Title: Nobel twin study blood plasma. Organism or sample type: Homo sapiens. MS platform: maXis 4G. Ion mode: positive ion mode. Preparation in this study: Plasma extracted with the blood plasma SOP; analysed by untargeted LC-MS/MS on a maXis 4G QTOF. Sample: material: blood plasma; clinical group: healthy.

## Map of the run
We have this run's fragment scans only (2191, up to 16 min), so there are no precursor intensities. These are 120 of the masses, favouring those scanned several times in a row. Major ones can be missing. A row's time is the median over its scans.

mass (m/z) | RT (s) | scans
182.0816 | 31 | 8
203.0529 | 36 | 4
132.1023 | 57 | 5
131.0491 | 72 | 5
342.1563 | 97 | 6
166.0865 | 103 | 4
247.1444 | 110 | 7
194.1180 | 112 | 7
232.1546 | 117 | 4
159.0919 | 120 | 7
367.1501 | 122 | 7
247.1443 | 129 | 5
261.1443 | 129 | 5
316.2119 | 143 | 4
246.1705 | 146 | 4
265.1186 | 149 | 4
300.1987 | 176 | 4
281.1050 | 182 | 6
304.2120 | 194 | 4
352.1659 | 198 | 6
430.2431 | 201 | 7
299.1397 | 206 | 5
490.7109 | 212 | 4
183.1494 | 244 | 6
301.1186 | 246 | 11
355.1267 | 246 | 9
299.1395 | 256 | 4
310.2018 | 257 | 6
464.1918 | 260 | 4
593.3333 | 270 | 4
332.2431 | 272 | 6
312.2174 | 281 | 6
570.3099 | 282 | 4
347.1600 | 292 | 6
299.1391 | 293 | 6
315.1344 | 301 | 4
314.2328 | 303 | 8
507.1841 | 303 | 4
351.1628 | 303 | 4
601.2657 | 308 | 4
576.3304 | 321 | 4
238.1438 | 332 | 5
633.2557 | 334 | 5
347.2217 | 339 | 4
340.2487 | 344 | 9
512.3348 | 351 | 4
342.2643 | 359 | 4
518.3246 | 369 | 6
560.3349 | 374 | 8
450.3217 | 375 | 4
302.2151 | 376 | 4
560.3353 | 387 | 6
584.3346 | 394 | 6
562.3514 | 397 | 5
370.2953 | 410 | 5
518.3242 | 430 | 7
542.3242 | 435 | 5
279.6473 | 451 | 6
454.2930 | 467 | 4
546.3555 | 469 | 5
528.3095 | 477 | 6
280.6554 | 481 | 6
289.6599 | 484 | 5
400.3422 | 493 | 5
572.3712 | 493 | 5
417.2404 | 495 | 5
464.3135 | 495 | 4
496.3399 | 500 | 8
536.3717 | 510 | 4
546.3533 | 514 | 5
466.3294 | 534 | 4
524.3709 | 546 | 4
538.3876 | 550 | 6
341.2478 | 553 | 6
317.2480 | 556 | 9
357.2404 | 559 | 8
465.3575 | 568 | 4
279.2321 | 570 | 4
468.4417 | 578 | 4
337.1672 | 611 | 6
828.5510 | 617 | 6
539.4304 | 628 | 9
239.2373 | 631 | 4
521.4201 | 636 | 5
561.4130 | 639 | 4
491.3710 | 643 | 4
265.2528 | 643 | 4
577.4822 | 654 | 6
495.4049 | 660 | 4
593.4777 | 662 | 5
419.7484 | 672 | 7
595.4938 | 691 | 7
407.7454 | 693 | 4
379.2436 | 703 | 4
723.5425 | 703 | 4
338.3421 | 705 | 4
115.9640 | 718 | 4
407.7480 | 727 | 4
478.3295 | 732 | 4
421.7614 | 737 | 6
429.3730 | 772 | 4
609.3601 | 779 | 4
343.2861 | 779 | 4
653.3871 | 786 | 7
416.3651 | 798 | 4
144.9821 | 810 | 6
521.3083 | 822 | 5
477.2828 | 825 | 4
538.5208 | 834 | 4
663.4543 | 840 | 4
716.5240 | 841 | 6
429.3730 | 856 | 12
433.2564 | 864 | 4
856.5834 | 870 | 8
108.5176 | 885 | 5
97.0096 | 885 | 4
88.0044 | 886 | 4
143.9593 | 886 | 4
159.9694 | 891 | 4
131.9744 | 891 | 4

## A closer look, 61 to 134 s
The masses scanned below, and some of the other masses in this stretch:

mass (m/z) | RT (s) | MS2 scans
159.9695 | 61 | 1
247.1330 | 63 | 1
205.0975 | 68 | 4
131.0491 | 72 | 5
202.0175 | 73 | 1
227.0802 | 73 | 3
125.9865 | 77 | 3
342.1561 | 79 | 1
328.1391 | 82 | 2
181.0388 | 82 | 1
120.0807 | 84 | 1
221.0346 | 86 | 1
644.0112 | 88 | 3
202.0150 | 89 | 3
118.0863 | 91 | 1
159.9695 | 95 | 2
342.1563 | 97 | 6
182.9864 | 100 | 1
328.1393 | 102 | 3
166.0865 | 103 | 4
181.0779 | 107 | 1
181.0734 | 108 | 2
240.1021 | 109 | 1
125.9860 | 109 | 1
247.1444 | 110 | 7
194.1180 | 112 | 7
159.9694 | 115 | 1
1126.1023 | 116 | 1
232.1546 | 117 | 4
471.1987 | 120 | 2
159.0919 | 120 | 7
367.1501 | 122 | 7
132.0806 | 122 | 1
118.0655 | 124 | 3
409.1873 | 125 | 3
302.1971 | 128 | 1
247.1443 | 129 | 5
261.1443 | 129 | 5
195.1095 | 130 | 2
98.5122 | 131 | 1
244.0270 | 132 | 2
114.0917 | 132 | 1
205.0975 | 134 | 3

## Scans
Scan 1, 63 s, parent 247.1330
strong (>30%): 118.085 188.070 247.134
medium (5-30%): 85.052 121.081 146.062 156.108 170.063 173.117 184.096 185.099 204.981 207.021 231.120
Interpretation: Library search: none. No confident formula.

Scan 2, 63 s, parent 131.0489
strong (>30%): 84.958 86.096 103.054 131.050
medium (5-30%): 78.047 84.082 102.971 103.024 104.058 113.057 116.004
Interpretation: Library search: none. No confident formula. Precursor loses CO to 103.054. Fragments with one fitting formula: 103.054 C8H7+.

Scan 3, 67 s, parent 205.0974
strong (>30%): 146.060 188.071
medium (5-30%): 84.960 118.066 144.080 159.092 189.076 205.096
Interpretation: Ion C11H13N2O2+, likely [M+H]+ of C11H12N2O2; structure open. This scan alone may not settle the call. Estimated probability 0.92.
Ranked candidates for C11H12N2O2 [M+H]+: 2-(1H-indol-3-ylmethylamino)acetic acid, O=C(O)CNCc1c[nH]c2ccccc12: 0.46; Tryptophan, NC(Cc1c[nH]c2ccccc12)C(=O)O: 0.08; something else: 0.46
Fragment ions: 205.096 precursor; 188.071 C11H10NO2+ loss of NH3; 159.092 C10H11N2+ loss of CH2O2; 146.060 C9H8NO+ loss of C2H5NO; 144.080 C10H10N+ loss of CH3NO2; 118.066 C8H8N+ loss of C3H5NO2

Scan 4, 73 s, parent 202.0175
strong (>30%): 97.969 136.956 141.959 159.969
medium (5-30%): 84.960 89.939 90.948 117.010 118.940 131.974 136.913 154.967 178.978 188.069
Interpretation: Reads as inorganic or metal-containing ion. Estimated probability 0.65.

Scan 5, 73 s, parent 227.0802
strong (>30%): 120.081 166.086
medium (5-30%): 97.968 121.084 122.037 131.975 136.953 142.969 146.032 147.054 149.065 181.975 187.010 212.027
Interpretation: Comes out with scan 3, and the two masses fit one molecule, C11H12N2O2, as [M+H]+ there and [M+Na]+ here. From this scan alone: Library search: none. No confident formula. Fragments with one fitting formula: 120.081 C8H10N+. Commonly read as 120.081 (phenylalanine immonium), though other structures fit.

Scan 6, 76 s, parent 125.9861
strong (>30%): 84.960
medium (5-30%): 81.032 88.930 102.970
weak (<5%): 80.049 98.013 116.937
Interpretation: Reads as calcium adduct ion (CaC3H4NO2+). Estimated probability 0.65.

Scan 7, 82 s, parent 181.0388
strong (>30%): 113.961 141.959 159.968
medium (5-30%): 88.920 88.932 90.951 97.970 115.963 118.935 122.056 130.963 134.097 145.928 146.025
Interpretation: Reads as inorganic or metal-containing ion. Estimated probability 0.65.

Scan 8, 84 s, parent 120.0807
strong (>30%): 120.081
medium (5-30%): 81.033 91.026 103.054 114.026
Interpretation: Tentative composition C8H10N+.

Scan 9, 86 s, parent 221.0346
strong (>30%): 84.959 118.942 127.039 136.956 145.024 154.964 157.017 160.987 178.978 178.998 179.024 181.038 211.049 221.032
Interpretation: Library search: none. No confident formula. Precursor loses C2H2O to 179.024.

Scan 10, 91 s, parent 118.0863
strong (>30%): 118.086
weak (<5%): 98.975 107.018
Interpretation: The ion is C5H12NO2+.

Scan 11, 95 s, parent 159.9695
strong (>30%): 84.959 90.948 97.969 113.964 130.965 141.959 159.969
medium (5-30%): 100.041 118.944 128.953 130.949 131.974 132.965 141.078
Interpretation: Reads as inorganic or metal-containing ion. Estimated probability 0.65.

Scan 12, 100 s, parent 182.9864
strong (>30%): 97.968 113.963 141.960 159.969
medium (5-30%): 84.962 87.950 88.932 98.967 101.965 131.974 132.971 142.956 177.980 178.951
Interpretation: Reads as inorganic or metal-containing ion. Estimated probability 0.80.

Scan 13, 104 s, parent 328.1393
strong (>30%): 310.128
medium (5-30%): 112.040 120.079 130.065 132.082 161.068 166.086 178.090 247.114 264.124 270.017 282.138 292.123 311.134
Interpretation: Ion C15H22NO7+, likely [M+H]+ of C15H21NO7; structure open. Estimated probability 0.77.
Fragment ions: 310.128 C15H20NO6+ loss of H2O; 264.124 C14H18NO4+ loss of CH2O2 + H2O; 166.086 C9H12NO2+; 132.082 C9H10N+; 130.065 C9H8N+; 112.040 C5H6NO2+

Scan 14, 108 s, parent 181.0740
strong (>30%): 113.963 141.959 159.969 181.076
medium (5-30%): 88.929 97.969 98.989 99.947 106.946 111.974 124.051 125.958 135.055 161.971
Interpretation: Reads as inorganic or metal-containing ion. This scan alone may not settle the call. Estimated probability 0.78.

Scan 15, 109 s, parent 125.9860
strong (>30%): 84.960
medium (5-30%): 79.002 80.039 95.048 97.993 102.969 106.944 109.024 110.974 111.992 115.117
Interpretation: Reads as calcium adduct ion (CaC3H4NO2+). Estimated probability 0.85.

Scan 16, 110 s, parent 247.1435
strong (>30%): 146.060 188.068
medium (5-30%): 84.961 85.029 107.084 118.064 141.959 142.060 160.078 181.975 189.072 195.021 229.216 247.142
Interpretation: The ion is C14H19N2O2+. This scan alone may not settle the call. Much of the strong signal is not assigned to this ion.

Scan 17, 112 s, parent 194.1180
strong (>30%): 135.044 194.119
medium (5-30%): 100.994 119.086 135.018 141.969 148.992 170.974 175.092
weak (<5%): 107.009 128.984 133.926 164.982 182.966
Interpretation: Tentative composition C11H16NO2+. Estimated probability 0.74.
Fragment ions: 194.119 precursor; 135.044 C8H7O2+ loss of C3H9N; 119.086 C9H11+ loss of C2H5NO2

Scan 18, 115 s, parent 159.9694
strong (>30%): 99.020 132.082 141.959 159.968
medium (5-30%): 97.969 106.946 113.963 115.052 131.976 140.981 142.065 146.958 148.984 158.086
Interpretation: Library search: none. No confident formula. Precursor loses H2O to 141.959.

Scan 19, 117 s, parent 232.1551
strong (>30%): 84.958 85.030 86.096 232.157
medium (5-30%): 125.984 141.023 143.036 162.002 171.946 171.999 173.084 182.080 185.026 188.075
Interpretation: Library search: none. No confident formula. Precursor loses C6H10O4 to 86.096. Fragments with one fitting formula: 86.096 C5H12N+. Commonly read as 86.096 (leucine or isoleucine immonium), though other structures fit.

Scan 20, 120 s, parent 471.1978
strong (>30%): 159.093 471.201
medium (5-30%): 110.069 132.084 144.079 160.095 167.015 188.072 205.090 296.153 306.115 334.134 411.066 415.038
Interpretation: Tentative composition C22H27N6O6+. This scan alone may not settle the call.

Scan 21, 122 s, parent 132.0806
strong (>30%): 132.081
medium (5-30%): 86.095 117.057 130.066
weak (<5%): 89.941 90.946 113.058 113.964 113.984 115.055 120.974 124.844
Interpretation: The ion is C9H10N+. This scan alone may not settle the call.

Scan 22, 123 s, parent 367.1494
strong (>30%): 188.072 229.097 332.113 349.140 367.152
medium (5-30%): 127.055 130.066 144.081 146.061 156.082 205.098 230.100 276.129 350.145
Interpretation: [M+H]+ of C17H22N2O7; probably 1-beta-D-Glucopyranosyl-L-tryptophan, NC(Cc1cn(C2OC(CO)C(O)C(O)C2O)c2ccccc12)C(=O)O or a near isomer. Estimated probability 0.71.
Ranked candidates for C17H22N2O7 [M+H]+: 1-beta-D-Glucopyranosyl-L-tryptophan, NC(Cc1cn(C2OC(CO)C(O)C(O)C2O)c2ccccc12)C(=O)O: 0.10; Tryptophan 2-C-mannoside, NC(Cc1c(C2OC(CO)C(O)C(O)C2O)[nH]c2ccccc12)C(=O)O: 0.10; something else: 0.80
Fragment ions: 367.152 precursor; 349.140 C17H21N2O6+ loss of H2O; 332.113 C17H18NO6+ loss of H2O + NH3; 229.097 C13H13N2O2+; 205.098 C11H13N2O2+; 156.082 C11H10N+; 146.061 C9H8NO+; 144.081 C10H10N+; 130.066 C9H8N+

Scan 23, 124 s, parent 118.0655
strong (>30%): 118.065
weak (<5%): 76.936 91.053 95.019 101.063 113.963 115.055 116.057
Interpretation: The ion is C8H8N+. This scan alone may not settle the call.

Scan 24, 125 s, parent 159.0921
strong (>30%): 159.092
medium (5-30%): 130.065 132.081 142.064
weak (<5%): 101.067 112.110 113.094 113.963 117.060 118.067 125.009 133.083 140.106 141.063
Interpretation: Ion C10H11N2+, likely [M+H]+ of C10H10N2; structure open. This scan alone may not settle the call. Estimated probability 0.79.
Ranked candidates for C10H10N2 [M+H]+: 1,2,3,4-tetrahydropyrrolo[2,3-b]indole, c1ccc2c3c([nH]c2c1)NCC3: 0.34; 3-(aziridin-2-yl)-1H-indole, c1ccc2c(C3CN3)c[nH]c2c1: 0.05; 2-(1H-indol-3-yl)ethanimine, N=CCc1c[nH]c2ccccc12: 0.03; something else: 0.58
Fragment ions: 159.092 precursor; 132.081 C9H10N+ loss of HCN; 130.065 C9H8N+ loss of CH3N

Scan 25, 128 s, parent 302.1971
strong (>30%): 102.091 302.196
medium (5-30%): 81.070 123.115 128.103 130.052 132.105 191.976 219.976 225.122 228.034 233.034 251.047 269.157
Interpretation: Tentative composition C15H28NO5+. This scan alone may not settle the call.

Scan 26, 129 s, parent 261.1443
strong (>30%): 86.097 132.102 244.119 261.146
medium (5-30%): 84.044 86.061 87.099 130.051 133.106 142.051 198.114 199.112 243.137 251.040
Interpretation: [M+H]+ of C11H20N2O5; a weak lead is gamma-Glutamylleucine, CC(C)CC(NC(=O)CCC(N)C(=O)O)C(=O)O or something close to it. Estimated probability 0.54. Class: Carboxylic acids and derivatives. This scan alone may not settle the call.
Ranked candidates for C11H20N2O5 [M+H]+: gamma-Glutamylleucine, CC(C)CC(NC(=O)CCC(N)C(=O)O)C(=O)O: 0.36; gamma-Glu-Ile, CCC(C)C(NC(=O)CCC(N)C(=O)O)C(=O)O: 0.22; Glu-Leu, CC(C)CC(NC(=O)C(N)CCC(=O)O)C(=O)O: 0.04; 2-[[(4S)-4-amino-4-carboxybutanoyl]amino]hexanoic acid, CCCCC(NC(=O)CCC(N)C(=O)O)C(=O)O: 0.03; something else: 0.35
Fragment ions: 261.146 precursor; 244.119 C11H18NO5+ loss of NH3; 132.102 C6H14NO2+; 86.097 C5H12N+; 86.061 C4H8NO+; 84.044 C4H6NO+

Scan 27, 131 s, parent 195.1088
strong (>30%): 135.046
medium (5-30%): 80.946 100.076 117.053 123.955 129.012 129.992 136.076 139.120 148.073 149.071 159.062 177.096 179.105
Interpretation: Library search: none. No confident formula.

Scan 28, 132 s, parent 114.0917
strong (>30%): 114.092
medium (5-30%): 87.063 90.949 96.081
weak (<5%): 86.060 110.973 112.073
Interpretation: The ion is C6H12NO+. This scan alone may not settle the call.

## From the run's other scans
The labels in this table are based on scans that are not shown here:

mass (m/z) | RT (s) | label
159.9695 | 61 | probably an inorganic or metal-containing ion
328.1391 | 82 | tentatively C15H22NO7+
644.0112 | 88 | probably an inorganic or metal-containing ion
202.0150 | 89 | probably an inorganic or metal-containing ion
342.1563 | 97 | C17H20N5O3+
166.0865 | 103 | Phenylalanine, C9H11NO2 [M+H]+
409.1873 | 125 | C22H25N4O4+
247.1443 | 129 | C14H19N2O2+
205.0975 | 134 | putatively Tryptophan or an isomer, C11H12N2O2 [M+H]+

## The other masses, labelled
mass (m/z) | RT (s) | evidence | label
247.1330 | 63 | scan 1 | unknown
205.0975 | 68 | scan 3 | probably C11H12N2O2 [M+H]+
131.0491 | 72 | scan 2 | unknown
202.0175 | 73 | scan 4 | probably an inorganic or metal-containing ion
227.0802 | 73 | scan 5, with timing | probably [M+Na]+ of the molecule that gives 205.0975 (C11H12N2O2)
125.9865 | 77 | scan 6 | probably a calcium adduct ion
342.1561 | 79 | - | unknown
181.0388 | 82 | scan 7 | probably an inorganic or metal-containing ion
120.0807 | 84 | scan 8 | tentatively C8H10N+
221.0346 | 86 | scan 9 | unknown
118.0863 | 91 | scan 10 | probably C5H12NO2+
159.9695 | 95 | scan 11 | probably an inorganic or metal-containing ion
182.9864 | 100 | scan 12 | probably an inorganic or metal-containing ion
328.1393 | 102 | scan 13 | probably C15H21NO7 [M+H]+
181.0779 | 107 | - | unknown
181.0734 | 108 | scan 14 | probably an inorganic or metal-containing ion
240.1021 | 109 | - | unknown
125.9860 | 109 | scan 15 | probably a calcium adduct ion
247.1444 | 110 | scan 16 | probably C14H19N2O2+ (the spectrum may be mixed)
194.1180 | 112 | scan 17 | tentatively C11H16NO2+
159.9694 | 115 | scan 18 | unknown
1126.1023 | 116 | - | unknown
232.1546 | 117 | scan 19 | unknown
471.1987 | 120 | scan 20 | tentatively C22H27N6O6+
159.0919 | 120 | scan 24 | probably C10H10N2 [M+H]+
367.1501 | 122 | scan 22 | likely 1-beta-D-Glucopyranosyl-L-tryptophan or an isomer, C17H22N2O7 [M+H]+
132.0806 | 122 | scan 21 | probably C9H10N+
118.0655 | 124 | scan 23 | probably C8H8N+
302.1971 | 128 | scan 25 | tentatively C15H28NO5+
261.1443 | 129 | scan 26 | tentatively gamma-Glutamylleucine or an isomer, C11H20N2O5 [M+H]+
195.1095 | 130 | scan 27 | unknown
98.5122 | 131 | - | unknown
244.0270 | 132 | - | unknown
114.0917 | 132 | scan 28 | probably C6H12NO+

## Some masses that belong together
- At 68 s, 2 masses probably come from one molecule, C11H12N2O2: 205.0975 [M+H]+ and 227.0802 [M+Na]+.